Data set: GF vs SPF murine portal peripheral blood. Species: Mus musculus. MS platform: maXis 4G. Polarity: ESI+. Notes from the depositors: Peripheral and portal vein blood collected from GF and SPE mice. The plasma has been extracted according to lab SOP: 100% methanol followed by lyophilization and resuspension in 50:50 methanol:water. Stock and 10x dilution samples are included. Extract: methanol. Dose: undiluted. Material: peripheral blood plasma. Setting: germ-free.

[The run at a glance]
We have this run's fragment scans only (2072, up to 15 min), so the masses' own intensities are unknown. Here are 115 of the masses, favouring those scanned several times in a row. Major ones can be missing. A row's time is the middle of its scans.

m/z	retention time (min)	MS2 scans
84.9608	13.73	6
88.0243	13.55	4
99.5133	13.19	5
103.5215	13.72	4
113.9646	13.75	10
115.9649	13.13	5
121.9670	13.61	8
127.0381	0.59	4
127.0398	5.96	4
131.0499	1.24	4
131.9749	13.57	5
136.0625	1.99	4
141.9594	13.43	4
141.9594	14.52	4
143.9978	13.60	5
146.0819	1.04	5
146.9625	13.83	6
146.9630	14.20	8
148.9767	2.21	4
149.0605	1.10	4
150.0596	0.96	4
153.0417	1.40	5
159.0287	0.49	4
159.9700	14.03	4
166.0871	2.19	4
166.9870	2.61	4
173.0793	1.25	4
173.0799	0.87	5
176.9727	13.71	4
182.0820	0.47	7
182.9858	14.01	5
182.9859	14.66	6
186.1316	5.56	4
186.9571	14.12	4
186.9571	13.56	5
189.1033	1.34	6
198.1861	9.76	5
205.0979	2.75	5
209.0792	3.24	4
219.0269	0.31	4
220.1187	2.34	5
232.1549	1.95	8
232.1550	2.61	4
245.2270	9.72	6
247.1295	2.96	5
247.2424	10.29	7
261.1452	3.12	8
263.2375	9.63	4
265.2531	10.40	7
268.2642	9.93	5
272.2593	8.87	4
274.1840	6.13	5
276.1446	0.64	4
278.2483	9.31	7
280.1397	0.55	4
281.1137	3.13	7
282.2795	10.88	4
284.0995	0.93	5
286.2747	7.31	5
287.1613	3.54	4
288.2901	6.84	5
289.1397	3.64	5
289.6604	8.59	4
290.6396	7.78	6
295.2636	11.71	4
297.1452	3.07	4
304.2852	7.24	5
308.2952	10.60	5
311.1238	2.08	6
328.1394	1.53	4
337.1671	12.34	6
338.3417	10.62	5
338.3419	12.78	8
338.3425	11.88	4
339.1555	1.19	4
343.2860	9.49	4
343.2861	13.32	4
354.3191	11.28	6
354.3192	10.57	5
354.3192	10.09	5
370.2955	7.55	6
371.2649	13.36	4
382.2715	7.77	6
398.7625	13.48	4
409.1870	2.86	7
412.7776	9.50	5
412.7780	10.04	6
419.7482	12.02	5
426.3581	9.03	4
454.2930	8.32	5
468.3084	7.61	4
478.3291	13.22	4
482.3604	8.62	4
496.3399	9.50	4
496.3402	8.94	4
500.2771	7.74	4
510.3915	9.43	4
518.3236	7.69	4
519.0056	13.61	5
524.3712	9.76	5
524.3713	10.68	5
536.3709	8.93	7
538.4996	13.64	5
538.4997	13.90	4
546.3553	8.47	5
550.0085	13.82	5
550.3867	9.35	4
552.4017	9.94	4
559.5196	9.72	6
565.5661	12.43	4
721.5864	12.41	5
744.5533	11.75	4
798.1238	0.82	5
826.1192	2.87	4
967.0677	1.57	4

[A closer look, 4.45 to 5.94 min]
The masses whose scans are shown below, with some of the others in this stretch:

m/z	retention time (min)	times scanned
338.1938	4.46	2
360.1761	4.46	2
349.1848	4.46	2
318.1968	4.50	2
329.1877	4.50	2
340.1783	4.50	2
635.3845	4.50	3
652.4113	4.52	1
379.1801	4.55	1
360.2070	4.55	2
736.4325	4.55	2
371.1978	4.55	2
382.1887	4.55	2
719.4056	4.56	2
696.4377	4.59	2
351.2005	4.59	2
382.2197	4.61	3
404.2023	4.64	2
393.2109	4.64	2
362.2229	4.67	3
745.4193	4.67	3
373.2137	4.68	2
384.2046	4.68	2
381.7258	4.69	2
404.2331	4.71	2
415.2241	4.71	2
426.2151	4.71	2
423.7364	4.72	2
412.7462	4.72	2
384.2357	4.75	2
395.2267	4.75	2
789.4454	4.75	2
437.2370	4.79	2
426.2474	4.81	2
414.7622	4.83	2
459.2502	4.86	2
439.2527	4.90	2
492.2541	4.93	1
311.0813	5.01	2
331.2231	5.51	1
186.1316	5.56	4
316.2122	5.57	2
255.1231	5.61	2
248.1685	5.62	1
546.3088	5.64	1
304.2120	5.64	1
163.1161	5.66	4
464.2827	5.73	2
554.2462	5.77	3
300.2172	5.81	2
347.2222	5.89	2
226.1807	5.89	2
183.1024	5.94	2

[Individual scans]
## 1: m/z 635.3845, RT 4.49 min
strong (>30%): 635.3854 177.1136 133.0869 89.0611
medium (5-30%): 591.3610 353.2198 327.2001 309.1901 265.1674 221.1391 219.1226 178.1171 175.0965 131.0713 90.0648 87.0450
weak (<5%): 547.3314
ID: Tentatively HO-PEG14-OH, OCCOCCOCCOCCOCCOCCOCCOCCOCCOCCOCCOCCOCCOCCO (C28H58O15, [M+H]+).
Chance of each structure for C28H58O15 [M+H]+: HO-PEG14-OH, OCCOCCOCCOCCOCCOCCOCCOCCOCCOCCOCCOCCOCCOCCO, p=68% | other, p=32%
Annotated peaks: 87.0450 = C4H7O2+ | 89.0611 = C4H9O2+ | 131.0713 = C6H11O3+ | 133.0869 = C6H13O3+ | 177.1136 = C8H17O4+ | 221.1391 = C10H21O5+ | 265.1674 = C12H25O6+ | 353.2198 = C16H33O8+ | 591.3610 = C26H55O14+ loss of C2H4O | 635.3854 = precursor

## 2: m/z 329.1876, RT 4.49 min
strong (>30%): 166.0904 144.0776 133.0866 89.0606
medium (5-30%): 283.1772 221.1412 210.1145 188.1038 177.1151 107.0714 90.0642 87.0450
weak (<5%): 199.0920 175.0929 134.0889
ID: Fragments with one fitting formula: 133.0866 C6H13O3+, 107.0714 C4H11O3+, 89.0606 C4H9O2+, 87.0450 C4H7O2+. Possible markers: 133.0866 (polyethylene glycol unit), 89.0606 (polyethylene glycol unit).

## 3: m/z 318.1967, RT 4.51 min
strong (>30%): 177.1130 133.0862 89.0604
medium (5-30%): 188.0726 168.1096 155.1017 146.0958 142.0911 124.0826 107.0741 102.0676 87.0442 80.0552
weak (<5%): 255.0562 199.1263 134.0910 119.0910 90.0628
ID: Fragments with one fitting formula: 89.0604 C4H9O2+, 87.0442 C4H7O2+. Possible markers: 89.0604 (polyethylene glycol unit).

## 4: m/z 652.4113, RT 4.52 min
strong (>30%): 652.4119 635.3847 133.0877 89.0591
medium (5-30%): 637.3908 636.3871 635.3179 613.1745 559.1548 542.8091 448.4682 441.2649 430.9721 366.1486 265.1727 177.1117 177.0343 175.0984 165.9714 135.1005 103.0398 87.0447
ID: Comes out with scan 1, and the two masses fit one molecule, C28H58O15, as [M+H]+ there and [M+NH4]+ here. So this ion is probably C28H62NO15+.

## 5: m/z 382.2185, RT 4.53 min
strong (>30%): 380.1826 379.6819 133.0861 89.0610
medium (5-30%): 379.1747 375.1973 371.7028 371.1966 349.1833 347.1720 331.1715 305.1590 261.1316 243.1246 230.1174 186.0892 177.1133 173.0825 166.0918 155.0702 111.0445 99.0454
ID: Fragments with one fitting formula: 99.0454 C5H7O2+, 89.0610 C4H9O2+. Possible markers: 89.0610 (polyethylene glycol unit).

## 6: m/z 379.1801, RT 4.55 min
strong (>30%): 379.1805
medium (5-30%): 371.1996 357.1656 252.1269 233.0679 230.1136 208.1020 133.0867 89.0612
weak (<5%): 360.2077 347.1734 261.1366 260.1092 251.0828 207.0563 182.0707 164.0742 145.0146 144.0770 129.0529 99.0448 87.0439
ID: Fragments with one fitting formula: 145.0146 C5H5O5+, 144.0770 C5H10N3O2+, 133.0867 C6H13O3+, 99.0448 C5H7O2+, 87.0439 C4H7O2+. Possible markers: 133.0867 (polyethylene glycol unit).

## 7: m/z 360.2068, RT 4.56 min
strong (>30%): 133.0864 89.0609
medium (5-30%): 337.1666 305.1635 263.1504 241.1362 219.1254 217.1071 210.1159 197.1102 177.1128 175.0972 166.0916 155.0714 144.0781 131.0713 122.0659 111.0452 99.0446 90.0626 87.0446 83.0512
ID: Fragments with one fitting formula: 155.0714 C8H11O3+, 131.0713 C6H11O3+, 111.0452 C6H7O2+, 99.0446 C5H7O2+, 89.0609 C4H9O2+, 87.0446 C4H7O2+. Possible markers: 89.0609 (polyethylene glycol unit).

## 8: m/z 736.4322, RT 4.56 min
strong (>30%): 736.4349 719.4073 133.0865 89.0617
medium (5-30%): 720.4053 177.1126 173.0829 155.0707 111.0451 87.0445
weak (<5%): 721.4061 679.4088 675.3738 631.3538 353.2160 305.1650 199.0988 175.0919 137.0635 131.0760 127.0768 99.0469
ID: Ion formula probably C32H66NO17+.
Annotated peaks: 87.0445 = C4H7O2+ | 111.0451 = C6H7O2+ | 127.0768 = C7H11O2+ | 133.0865 = C6H13O3+ | 155.0707 = C8H11O3+ | 177.1126 = C8H17O4+ | 719.4073 = C32H63O17+ loss of NH3 | 720.4053 = C31H62NO17+ loss of CH4 | 736.4349 = precursor

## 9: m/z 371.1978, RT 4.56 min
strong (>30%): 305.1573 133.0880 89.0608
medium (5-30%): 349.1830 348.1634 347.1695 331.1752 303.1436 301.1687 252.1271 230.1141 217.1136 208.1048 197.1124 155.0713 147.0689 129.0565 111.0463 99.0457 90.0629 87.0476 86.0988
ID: Fragments with one fitting formula: 155.0713 C8H11O3+, 89.0608 C4H9O2+. Possible markers: 89.0608 (polyethylene glycol unit).

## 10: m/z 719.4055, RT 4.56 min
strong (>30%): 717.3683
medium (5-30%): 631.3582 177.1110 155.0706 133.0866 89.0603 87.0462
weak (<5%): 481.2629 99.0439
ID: Fragments with one fitting formula: 133.0866 C6H13O3+, 89.0603 C4H9O2+. Possible markers: 133.0866 (polyethylene glycol unit), 89.0603 (polyethylene glycol unit).

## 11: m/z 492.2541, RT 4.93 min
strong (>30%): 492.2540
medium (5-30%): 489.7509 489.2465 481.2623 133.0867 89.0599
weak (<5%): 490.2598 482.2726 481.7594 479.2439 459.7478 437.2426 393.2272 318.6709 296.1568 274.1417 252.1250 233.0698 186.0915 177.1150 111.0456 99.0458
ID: Fragments with one fitting formula: 133.0867 C6H13O3+, 89.0599 C4H9O2+. Possible markers: 133.0867 (polyethylene glycol unit), 89.0599 (polyethylene glycol unit).

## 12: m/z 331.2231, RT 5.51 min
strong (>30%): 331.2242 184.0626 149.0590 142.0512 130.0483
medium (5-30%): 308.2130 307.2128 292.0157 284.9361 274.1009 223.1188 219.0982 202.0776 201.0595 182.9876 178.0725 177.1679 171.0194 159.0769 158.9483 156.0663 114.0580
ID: Composition C16H31N2O5+; not identified further. This scan alone may not settle the call.

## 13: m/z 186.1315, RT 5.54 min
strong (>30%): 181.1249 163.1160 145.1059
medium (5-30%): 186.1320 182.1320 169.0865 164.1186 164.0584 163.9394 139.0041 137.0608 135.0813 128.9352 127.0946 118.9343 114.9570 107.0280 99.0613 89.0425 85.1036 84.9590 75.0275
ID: No confident match or formula.

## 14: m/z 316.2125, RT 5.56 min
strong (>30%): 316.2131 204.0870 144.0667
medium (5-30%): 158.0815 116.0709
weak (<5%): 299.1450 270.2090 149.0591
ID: Likely formula C16H29NO5 ([M+H]+, ion C16H30NO5+).
Annotated peaks: 116.0709 = C5H10NO2+ | 144.0667 = C6H10NO3+ loss of C10H20O2 | 158.0815 = C7H12NO3+ loss of C9H18O2 | 204.0870 = C8H14NO5+ loss of C8H16 | 270.2090 = C15H28NO3+ loss of CH2O2 | 316.2131 = precursor

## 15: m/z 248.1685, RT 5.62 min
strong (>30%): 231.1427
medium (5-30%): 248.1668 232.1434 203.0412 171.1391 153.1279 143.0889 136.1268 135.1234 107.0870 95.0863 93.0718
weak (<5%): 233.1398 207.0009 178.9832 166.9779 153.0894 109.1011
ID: Ion formula probably C12H26NO2S+. This scan alone may not settle the call.
Annotated peaks: 95.0863 = C7H11+ | 107.0870 = C8H11+ | 109.1011 = C8H13+ | 143.0889 = C8H15S+ loss of C4H11NO2 | 153.1279 = C10H17O+ | 171.1391 = C10H19O2+ loss of C2H7NS | 231.1427 = C12H23O2S+ loss of NH3 | 248.1668 = precursor

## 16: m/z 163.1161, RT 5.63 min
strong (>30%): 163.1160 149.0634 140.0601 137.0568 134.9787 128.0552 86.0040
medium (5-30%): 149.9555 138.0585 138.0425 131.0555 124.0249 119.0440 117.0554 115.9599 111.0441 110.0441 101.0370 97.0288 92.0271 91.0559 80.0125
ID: Not annotated.

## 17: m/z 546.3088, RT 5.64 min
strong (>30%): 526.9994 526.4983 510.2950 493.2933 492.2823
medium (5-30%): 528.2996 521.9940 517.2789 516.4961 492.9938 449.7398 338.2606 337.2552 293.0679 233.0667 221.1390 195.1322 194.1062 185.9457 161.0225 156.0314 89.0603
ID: Ion formula probably C27H48NO8S+.

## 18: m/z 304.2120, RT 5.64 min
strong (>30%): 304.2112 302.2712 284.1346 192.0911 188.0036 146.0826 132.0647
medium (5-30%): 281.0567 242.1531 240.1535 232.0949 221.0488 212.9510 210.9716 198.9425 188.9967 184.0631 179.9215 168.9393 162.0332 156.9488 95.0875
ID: Fragments with one fitting formula: 146.0826 C6H12NO3+.

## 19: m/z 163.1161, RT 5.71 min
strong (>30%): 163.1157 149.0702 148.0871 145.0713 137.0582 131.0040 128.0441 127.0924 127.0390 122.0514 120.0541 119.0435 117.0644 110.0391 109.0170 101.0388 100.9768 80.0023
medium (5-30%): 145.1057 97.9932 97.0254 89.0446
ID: Neutral losses: H2O to 145.1057.

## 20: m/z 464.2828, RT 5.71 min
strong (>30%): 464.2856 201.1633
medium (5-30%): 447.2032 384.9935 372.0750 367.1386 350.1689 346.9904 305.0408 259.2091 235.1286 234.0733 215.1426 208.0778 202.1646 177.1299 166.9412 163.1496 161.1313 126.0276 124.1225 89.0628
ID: Composition C26H42NO4S+; not identified further. This scan alone may not settle the call.

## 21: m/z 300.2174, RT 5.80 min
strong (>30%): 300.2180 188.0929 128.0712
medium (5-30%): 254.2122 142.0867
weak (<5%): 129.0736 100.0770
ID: Likely formula C16H29NO4 ([M+H]+, ion C16H30NO4+). Class: Carboxylic acids and derivatives.
Chance of each structure for C16H29NO4 [M+H]+: 4-(2-ethylhexoxy)-4-oxo-2-pyrrolidin-1-ylbutanoic acid, CCCCC(CC)COC(=O)CC(C(=O)O)N1CCCC1, p=22% | CCCCC(CC)COC(=O)CCN1CCCC1C(=O)O (in silico), p=8% | other, p=70%
Annotated peaks: 100.0770 = C5H10NO+ | 128.0712 = C6H10NO2+ loss of C10H20O2 | 142.0867 = C7H12NO2+ loss of C9H18O2 | 188.0929 = C8H14NO4+ loss of C8H16 | 254.2122 = C15H28NO2+ loss of CH2O2 | 300.2180 = precursor

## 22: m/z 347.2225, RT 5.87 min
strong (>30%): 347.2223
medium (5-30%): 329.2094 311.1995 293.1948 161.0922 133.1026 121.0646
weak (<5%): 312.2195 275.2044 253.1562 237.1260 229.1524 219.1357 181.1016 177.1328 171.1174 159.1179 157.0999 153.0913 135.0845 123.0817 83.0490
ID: Likely formula C21H30O4 ([M+H]+, ion C21H31O4+).

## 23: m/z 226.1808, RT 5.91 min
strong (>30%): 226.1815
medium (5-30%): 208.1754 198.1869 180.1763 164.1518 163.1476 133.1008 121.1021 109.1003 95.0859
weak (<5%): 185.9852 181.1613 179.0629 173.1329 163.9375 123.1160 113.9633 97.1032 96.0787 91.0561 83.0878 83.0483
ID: Composition C13H24NO2+; not identified further.

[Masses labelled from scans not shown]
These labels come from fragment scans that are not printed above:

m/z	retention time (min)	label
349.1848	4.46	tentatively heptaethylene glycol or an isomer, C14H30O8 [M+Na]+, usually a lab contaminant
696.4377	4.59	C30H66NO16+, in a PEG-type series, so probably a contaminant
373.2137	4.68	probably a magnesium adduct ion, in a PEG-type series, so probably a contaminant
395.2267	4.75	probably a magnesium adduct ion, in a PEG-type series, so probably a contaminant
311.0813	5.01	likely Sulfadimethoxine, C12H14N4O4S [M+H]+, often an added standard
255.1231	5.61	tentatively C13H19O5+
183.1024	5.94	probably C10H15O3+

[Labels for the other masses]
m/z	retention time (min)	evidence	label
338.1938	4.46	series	likely a PEG-type polymer or detergent, in a series 44.026 Da apart in neutral mass
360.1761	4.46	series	likely a PEG-type polymer or detergent, in a series 44.026 Da apart in neutral mass
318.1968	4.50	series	likely a PEG-type polymer or detergent, in a series 44.026 Da apart in neutral mass
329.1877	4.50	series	likely a PEG-type polymer or detergent, in a series 44.026 Da apart in neutral mass
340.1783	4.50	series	likely a PEG-type polymer or detergent, in a series 44.026 Da apart in neutral mass
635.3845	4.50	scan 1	tentatively HO-PEG14-OH, C28H58O15 [M+H]+, usually a lab contaminant
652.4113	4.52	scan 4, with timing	probably [M+NH4]+ of the molecule that gives 635.3845 (tentatively HO-PEG14-OH), usually a lab contaminant
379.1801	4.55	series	likely a PEG-type polymer or detergent, in a series 44.026 Da apart in neutral mass
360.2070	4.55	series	likely a PEG-type polymer or detergent, in a series 44.026 Da apart in neutral mass
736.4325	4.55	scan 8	tentatively C32H66NO17+, in a PEG-type series, so probably a contaminant
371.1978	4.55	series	likely a PEG-type polymer or detergent, in a series 44.026 Da apart in neutral mass
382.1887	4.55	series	likely a PEG-type polymer or detergent, in a series 44.026 Da apart in neutral mass
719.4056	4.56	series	likely a PEG-type polymer or detergent, in a series 44.026 Da apart in neutral mass
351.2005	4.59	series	likely a PEG-type polymer or detergent, in a series 44.026 Da apart in neutral mass
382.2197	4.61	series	likely a PEG-type polymer or detergent, in a series 44.026 Da apart in neutral mass
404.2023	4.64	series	likely a PEG-type polymer or detergent, in a series 44.026 Da apart in neutral mass
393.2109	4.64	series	likely a PEG-type polymer or detergent, in a series 44.026 Da apart in neutral mass
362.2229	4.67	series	likely a PEG-type polymer or detergent, in a series 44.026 Da apart in neutral mass
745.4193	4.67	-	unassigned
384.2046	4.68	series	likely a PEG-type polymer or detergent, in a series 44.026 Da apart in neutral mass
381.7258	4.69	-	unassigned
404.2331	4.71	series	likely a PEG-type polymer or detergent, in a series 44.026 Da apart in neutral mass
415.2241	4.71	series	likely a PEG-type polymer or detergent, in a series 44.026 Da apart in neutral mass
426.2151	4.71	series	likely a PEG-type polymer or detergent, in a series 44.026 Da apart in neutral mass
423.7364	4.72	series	likely a PEG-type polymer or detergent, in a series 44.026 Da apart in neutral mass
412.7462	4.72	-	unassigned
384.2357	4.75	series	likely a PEG-type polymer or detergent, in a series 44.026 Da apart in neutral mass
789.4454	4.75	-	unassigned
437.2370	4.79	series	likely a PEG-type polymer or detergent, in a series 44.026 Da apart in neutral mass
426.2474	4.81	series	likely a PEG-type polymer or detergent, in a series 44.026 Da apart in neutral mass
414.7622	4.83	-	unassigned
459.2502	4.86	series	likely a PEG-type polymer or detergent, in a series 44.026 Da apart in neutral mass
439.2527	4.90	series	likely a PEG-type polymer or detergent, in a series 44.026 Da apart in neutral mass
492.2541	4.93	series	likely a PEG-type polymer or detergent, in a series 44.026 Da apart in neutral mass
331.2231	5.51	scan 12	probably C16H31N2O5+
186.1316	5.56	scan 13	unassigned
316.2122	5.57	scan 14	probably C16H29NO5 [M+H]+
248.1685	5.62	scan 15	tentatively C12H26NO2S+
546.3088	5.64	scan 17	tentatively C27H48NO8S+
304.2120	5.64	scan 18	unassigned
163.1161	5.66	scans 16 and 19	unassigned
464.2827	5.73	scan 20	probably C26H42NO4S+
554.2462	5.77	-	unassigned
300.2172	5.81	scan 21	probably C16H29NO4 [M+H]+
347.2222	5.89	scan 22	probably C21H30O4 [M+H]+
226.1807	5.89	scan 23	probably C13H24NO2+

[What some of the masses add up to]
- At 4.50 min, 2 masses probably come from one molecule, tentatively HO-PEG14-OH (C28H58O15), usually a lab contaminant: 635.3845 [M+H]+ and 652.4113 [M+NH4]+.